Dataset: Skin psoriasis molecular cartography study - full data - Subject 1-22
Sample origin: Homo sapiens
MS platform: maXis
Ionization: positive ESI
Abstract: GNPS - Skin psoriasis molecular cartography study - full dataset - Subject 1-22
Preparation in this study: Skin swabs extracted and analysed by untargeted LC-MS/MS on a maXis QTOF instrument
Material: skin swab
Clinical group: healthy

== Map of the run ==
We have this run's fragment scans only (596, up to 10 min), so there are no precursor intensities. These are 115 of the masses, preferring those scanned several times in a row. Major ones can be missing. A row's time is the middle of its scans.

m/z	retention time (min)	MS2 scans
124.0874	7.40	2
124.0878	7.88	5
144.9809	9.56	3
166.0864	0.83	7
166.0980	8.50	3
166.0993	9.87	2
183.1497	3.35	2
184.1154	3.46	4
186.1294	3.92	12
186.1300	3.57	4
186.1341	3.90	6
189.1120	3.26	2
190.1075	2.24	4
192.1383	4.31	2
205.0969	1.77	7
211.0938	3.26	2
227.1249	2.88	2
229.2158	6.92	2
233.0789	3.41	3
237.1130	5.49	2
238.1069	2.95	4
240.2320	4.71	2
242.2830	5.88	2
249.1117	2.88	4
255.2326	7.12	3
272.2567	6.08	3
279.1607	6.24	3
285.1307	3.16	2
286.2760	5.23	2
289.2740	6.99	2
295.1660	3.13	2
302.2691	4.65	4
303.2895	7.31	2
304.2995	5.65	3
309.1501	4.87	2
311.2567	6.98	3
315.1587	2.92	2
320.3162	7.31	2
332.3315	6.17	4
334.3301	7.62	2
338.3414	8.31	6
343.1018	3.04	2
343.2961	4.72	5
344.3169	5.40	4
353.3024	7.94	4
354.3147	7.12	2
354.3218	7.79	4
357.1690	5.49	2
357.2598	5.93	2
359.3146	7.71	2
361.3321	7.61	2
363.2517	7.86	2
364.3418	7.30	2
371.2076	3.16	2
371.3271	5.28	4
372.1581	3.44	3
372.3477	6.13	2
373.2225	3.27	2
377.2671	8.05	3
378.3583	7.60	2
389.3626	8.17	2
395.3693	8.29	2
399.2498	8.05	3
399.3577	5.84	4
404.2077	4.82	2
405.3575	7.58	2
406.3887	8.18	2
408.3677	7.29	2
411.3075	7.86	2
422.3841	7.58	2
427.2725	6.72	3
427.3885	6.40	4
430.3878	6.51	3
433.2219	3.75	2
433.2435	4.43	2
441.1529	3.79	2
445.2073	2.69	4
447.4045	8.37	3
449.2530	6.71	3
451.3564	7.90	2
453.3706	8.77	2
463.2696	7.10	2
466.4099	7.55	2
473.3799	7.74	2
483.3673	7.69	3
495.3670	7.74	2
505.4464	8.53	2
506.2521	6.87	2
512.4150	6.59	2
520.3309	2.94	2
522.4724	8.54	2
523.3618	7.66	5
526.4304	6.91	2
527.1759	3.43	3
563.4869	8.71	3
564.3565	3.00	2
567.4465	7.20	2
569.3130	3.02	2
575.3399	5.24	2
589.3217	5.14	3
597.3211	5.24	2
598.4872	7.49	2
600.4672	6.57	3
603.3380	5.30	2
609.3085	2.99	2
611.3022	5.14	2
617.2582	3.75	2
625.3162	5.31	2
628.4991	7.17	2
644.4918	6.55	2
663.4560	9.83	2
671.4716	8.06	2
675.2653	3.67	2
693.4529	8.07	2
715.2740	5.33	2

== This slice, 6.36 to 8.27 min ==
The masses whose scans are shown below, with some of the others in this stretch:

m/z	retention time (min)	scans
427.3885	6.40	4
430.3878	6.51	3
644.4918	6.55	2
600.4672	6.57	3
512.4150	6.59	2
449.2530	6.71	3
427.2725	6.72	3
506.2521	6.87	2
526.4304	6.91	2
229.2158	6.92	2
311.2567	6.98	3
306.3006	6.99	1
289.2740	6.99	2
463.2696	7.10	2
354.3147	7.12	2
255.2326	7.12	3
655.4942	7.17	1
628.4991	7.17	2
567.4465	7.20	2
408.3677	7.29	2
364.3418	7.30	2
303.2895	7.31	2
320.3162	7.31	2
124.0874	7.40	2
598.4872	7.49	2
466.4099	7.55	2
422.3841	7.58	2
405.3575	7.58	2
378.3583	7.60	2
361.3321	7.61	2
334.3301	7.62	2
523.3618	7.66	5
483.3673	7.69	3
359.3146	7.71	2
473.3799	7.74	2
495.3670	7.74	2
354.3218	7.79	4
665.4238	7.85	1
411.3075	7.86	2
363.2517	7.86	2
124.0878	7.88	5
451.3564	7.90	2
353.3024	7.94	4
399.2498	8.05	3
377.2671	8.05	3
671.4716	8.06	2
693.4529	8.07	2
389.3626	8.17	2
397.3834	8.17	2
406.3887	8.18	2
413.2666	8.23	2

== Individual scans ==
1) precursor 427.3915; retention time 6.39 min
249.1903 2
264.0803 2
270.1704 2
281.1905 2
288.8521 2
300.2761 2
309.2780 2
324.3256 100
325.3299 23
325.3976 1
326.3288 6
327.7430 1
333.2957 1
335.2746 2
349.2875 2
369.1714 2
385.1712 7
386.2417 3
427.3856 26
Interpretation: Tentatively carboxymethyl-dimethyl-[3-(octadecanoylamino)propyl]azanium, CCCCCCCCCCCCCCCCCC(=O)NCCC[N+](C)(C)CC(=O)[O-] or a related isomer (C25H50N2O3, [M+H]+). This scan alone may not settle the call. Confidence 0.54.
Fragment ions: 427.3856 precursor | 324.3256 C21H42NO+ loss of C4H9NO2

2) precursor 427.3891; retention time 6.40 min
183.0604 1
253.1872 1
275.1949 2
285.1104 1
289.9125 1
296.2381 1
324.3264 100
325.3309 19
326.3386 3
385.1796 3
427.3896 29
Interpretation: Tentatively carboxymethyl-dimethyl-[3-(octadecanoylamino)propyl]azanium, CCCCCCCCCCCCCCCCCC(=O)NCCC[N+](C)(C)CC(=O)[O-] or a related isomer (C25H50N2O3, [M+H]+). Confidence 0.61.
Fragment ions: 427.3896 precursor | 324.3264 C21H42NO+ loss of C4H9NO2

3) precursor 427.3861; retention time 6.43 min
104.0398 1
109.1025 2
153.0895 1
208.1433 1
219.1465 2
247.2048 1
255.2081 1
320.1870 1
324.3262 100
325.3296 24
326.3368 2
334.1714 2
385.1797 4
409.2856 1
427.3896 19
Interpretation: Best ion formula, uncertain: C25H51N2O3+. This scan alone may not settle the call. Confidence 0.85.
Fragment ions: 427.3896 precursor | 324.3262 C21H42NO+ loss of C4H9NO2
Chance of each structure for C25H50N2O3 [M+H]+: carboxymethyl-dimethyl-[3-(octadecanoylamino)propyl]azanium, CCCCCCCCCCCCCCCCCC(=O)NCCC[N+](C)(C)CC(=O)[O-] (0.42) | CC(C)CCCCCCCCCCCCCCC(=O)NCCC[N+](C)(C)CC(=O)[O-] (0.03) | not listed (0.55)

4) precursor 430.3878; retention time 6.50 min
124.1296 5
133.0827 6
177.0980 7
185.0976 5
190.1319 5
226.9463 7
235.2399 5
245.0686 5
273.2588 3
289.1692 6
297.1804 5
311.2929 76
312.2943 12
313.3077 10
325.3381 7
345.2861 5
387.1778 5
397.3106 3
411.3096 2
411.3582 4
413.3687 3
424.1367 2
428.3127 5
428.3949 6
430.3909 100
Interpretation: Best ion formula, uncertain: C25H52NO4+. Confidence 0.77.
Fragment ions: 430.3909 precursor | 313.3077 C20H41O2+ loss of C5H11NO2 | 311.2929 C20H39O2+ loss of C5H13NO2

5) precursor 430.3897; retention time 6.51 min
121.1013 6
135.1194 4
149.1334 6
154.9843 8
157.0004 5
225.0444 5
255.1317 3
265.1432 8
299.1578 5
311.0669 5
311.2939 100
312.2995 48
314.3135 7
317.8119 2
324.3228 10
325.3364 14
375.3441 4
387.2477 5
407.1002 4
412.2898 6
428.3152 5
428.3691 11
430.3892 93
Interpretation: Best ion formula, uncertain: C25H52NO4+. This scan alone may not settle the call. Confidence 0.79.
Fragment ions: 430.3892 precursor | 375.3441 C22H47O4+ loss of C3H5N | 311.2939 C20H39O2+ loss of C5H13NO2 | 149.1334 C11H17+ | 121.1013 C9H13+

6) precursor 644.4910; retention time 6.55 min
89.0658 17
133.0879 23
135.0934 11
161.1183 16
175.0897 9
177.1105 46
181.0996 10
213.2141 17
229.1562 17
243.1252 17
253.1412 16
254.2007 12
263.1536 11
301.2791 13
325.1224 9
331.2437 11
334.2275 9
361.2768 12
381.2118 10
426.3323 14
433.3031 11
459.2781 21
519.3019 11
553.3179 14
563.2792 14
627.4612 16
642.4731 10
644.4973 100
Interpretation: Best ion formula, uncertain: C32H70NO11+. This scan alone may not settle the call.

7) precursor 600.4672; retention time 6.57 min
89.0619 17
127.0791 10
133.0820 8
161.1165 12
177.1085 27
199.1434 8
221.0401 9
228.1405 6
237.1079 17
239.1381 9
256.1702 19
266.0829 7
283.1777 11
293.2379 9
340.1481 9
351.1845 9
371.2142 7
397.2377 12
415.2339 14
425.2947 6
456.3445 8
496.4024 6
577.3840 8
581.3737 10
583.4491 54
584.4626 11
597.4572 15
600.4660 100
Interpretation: Best ion formula, uncertain: C30H66NO10+.

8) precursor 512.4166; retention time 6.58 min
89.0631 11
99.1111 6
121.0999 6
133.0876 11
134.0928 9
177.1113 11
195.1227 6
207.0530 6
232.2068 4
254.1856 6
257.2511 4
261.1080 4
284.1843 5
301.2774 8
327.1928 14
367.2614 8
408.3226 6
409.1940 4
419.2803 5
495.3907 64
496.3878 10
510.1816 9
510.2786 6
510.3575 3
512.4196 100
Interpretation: Tentatively Dodecylheptaglycol, CCCCCCCCCCCCOCCOCCOCCOCCOCCOCCOCCO or a related isomer (C26H54O8, [M+NH4]+). Confidence 0.62. Class: Organooxygen compounds. This scan alone may not settle the call.
Fragment ions: 512.4196 precursor | 496.3878 C25H54NO8+ loss of CH4 | 495.3907 C26H55O8+ loss of NH3 | 232.2068 C16H26N+ | 195.1227 C8H19O5+ | 177.1113 C8H17O4+ | 121.0999 C9H13+

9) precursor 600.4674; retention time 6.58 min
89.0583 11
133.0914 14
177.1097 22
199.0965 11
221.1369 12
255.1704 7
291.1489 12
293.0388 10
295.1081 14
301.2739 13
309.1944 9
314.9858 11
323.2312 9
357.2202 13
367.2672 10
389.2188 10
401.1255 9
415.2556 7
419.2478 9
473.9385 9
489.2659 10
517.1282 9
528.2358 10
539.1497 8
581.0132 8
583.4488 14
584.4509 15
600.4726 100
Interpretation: The ion is C30H66NO10+. This scan alone may not settle the call.

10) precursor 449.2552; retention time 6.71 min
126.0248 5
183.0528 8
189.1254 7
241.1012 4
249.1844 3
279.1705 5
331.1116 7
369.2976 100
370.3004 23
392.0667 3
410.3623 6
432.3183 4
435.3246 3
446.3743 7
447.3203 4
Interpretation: Tentatively 2-[2-(2-tetradecoxyethoxy)ethoxy]ethyl hydrogen sulfate, CCCCCCCCCCCCCCOCCOCCOCCOS(=O)(=O)O or a related isomer (C20H42O7S, [M+Na]+). Confidence 0.56.
Fragment ions: 369.2976 C20H42NaO4+ loss of SO3

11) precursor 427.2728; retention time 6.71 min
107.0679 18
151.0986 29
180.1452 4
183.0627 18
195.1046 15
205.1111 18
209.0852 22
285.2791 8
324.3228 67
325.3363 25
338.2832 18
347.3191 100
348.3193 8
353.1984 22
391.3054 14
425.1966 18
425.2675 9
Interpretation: Elutes with scan 10, and together they fit one molecule, C20H42O7S, as [M+Na]+ there and [M+H]+ here. The ion is then C20H43O7S+.

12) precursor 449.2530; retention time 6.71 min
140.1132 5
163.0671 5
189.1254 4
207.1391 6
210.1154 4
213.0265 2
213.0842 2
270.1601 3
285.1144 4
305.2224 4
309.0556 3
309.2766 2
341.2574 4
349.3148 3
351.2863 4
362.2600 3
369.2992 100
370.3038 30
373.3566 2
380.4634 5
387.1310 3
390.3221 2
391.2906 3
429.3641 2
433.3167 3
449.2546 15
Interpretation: Likely 2-[2-(2-tetradecoxyethoxy)ethoxy]ethyl hydrogen sulfate, CCCCCCCCCCCCCCOCCOCCOCCOS(=O)(=O)O or a close isomer (C20H42O7S, [M+Na]+). Confidence 0.74. Class: Organic sulfuric acids and derivatives. This scan alone may not settle the call.
Fragment ions: 449.2546 precursor | 369.2992 C20H42NaO4+ loss of SO3 | 207.1391 C13H19O2+

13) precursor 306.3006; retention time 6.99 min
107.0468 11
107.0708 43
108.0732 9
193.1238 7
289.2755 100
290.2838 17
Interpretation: The ion is C17H40NO3+. Another ion of the same compound would help confirm this. Confidence 0.94.
Fragment ions: 289.2755 C17H37O3+ loss of NH3 | 107.0708 C4H11O3+ loss of C13H29N

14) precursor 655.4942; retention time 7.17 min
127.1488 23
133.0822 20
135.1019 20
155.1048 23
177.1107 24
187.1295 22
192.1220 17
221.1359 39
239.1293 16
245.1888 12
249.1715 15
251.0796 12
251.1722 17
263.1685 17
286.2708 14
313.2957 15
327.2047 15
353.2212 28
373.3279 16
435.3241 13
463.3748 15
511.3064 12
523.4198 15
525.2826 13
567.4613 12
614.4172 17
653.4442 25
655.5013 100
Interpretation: Best ion formula, uncertain: C34H71O11+. This scan alone may not settle the call. Much of the strong signal is not assigned to this ion.

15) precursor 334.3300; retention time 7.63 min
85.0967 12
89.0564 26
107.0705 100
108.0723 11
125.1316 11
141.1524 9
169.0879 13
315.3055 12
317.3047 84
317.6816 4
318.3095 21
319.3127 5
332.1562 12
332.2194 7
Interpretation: Best ion formula, uncertain: C19H44NO3+. Another ion of the same compound would help confirm this. Confidence 0.61.
Fragment ions: 317.3047 C19H41O3+ loss of NH3 | 125.1316 C9H17+ | 107.0705 C4H11O3+

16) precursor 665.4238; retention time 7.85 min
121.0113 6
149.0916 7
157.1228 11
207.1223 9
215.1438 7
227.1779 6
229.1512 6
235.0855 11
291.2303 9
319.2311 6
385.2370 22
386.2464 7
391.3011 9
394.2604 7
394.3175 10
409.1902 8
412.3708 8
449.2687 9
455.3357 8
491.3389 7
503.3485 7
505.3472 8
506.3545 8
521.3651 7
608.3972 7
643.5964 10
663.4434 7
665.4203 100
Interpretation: Low-mass fragments fit 157.1228 C9H17O2+, 149.0916 C5H13N2O3+. No confident formula. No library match.

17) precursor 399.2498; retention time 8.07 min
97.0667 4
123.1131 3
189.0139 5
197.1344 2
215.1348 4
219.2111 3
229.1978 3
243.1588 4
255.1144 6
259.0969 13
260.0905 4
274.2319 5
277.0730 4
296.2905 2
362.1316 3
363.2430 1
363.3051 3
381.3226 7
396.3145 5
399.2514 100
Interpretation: Best ion formula, uncertain: C23H36NaO4+. This scan alone may not settle the call.

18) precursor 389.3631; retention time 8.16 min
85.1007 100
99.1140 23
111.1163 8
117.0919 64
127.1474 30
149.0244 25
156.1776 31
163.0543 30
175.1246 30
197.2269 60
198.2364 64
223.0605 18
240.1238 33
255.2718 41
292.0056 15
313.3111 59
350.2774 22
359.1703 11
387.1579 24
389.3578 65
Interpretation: Low-mass fragments fit 127.1474 C9H19+, 117.0919 C6H13O2+, 111.1163 C8H15+, 85.1007 C6H13+. No confident formula. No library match.

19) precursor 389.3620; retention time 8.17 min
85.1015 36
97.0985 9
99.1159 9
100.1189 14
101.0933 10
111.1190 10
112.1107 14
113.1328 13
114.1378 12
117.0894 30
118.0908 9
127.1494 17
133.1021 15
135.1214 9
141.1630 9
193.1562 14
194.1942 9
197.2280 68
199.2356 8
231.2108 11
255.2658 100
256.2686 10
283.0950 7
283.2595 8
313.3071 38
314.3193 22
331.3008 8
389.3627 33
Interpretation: Best ion formula, uncertain: C23H49O4+. This scan alone may not settle the call.

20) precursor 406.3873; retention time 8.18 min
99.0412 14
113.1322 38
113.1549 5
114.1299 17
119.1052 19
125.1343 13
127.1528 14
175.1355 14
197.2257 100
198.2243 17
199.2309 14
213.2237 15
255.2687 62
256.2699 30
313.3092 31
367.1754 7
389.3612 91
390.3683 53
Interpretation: The ion is C23H52NO4+. This scan alone may not settle the call.

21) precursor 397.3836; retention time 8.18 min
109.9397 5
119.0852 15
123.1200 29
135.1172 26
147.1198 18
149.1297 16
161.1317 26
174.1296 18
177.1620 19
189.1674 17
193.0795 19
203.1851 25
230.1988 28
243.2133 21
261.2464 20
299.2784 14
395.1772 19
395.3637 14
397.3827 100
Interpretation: Best ion formula, uncertain: C29H49+. Much of the strong signal is not assigned to this ion.

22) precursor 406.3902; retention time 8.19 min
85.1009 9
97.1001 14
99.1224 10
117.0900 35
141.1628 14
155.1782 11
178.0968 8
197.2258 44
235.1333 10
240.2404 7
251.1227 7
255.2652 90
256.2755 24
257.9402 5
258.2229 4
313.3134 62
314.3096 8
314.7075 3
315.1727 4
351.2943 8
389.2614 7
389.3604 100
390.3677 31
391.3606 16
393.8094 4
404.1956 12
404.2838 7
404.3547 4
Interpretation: Low-mass fragments fit 155.1782 C11H23+, 141.1628 C10H21+, 97.1001 C7H13+, 85.1009 C6H13+. No confident formula. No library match.

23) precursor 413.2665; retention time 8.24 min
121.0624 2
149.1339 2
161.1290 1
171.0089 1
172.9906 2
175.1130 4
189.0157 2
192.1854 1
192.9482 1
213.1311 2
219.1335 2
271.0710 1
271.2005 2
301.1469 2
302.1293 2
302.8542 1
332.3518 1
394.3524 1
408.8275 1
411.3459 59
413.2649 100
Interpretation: The ion is C24H38NaO4+. This scan alone may not settle the call.

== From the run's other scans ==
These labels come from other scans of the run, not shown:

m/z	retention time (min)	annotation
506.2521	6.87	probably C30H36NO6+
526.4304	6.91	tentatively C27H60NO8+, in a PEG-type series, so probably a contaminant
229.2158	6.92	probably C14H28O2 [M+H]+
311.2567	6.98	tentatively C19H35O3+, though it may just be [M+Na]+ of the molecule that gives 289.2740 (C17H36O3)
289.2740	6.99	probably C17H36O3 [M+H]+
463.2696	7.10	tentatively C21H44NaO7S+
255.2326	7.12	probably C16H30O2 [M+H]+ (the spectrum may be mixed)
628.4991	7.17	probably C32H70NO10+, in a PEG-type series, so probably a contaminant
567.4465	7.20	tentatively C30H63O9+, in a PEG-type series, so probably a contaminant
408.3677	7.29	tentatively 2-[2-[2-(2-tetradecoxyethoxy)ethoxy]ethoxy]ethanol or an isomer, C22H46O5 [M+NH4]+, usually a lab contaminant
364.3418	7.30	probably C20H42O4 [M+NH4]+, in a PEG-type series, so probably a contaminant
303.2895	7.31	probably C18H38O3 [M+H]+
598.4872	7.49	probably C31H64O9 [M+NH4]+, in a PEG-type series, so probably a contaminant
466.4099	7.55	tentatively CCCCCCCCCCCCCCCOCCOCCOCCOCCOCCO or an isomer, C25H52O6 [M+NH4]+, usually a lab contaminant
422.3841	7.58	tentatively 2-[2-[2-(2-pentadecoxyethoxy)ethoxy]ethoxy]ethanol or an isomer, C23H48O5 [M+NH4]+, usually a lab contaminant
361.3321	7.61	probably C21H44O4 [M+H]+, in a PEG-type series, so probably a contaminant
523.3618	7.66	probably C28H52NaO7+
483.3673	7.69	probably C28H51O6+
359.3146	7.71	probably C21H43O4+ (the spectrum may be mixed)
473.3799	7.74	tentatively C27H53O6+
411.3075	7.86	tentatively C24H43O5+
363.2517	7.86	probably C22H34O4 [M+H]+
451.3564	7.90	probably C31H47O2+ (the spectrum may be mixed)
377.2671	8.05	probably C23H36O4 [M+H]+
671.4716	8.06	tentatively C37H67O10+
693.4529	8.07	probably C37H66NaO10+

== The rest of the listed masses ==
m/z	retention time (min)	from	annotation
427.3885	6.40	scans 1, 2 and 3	tentatively carboxymethyl-dimethyl-[3-(octadecanoylamino)propyl]azanium or an isomer, C25H50N2O3 [M+H]+, usually a lab contaminant
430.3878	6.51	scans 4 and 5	tentatively C25H52NO4+
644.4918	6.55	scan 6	tentatively C32H70NO11+, in a PEG-type series, so probably a contaminant
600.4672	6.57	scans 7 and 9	tentatively C30H66NO10+, in a PEG-type series, so probably a contaminant
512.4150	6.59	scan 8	tentatively Dodecylheptaglycol or an isomer, C26H54O8 [M+NH4]+, usually a lab contaminant
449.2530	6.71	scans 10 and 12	likely 2-[2-(2-tetradecoxyethoxy)ethoxy]ethyl hydrogen sulfate or an isomer, C20H42O7S [M+Na]+, usually a lab contaminant
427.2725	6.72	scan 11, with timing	probably [M+H]+ of the molecule that gives 449.2530 (C20H42O7S), usually a lab contaminant
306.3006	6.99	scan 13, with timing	probably [M+NH4]+ of the molecule that gives 289.2740 (C17H36O3)
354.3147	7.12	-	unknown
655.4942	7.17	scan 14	tentatively C34H71O11+ (the spectrum may be mixed)
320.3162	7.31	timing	probably [M+NH4]+ of the molecule that gives 303.2895 (C18H38O3)
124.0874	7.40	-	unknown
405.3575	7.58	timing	probably [M+H]+ of the molecule that gives 422.3841 (C23H48O5), usually a lab contaminant
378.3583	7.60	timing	probably [M+NH4]+ of the molecule that gives 361.3321 (C21H44O4), in a PEG-type series, so probably a contaminant
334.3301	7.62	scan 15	tentatively C19H44NO3+, in a PEG-type series, so probably a contaminant
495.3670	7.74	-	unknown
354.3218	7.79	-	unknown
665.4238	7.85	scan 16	unknown
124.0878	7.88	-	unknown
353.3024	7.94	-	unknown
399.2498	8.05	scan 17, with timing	probably [M+Na]+ of the molecule that gives 377.2671 (C23H36O4)
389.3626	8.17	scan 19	tentatively C23H49O4+
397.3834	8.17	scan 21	tentatively C29H49+ (the spectrum may be mixed)
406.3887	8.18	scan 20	probably C23H52NO4+
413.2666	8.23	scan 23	probably C24H38NaO4+

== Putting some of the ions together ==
- At 6.71 min, 2 masses probably come from one molecule, likely 2-[2-(2-tetradecoxyethoxy)ethoxy]ethyl hydrogen sulfate or an isomer (C20H42O7S), usually a lab contaminant: 449.2530 [M+Na]+ and 427.2725 [M+H]+.
- At 6.99 min, 2 masses probably come from one molecule, C17H36O3: 289.2740 [M+H]+ and 306.3006 [M+NH4]+.
- At 7.31 min, 2 masses probably come from one molecule, C18H38O3: 303.2895 [M+H]+ and 320.3162 [M+NH4]+.
- At 7.58 min, 2 masses probably come from one molecule, tentatively 2-[2-[2-(2-pentadecoxyethoxy)ethoxy]ethoxy]ethanol or an isomer (C23H48O5), usually a lab contaminant: 422.3841 [M+NH4]+ and 405.3575 [M+H]+.
- At 7.61 min, 2 masses probably come from one molecule, C21H44O4, in a PEG-type series, so probably a contaminant: 361.3321 [M+H]+ and 378.3583 [M+NH4]+.
- At 8.05 min, 2 masses probably come from one molecule, C23H36O4: 377.2671 [M+H]+ and 399.2498 [M+Na]+.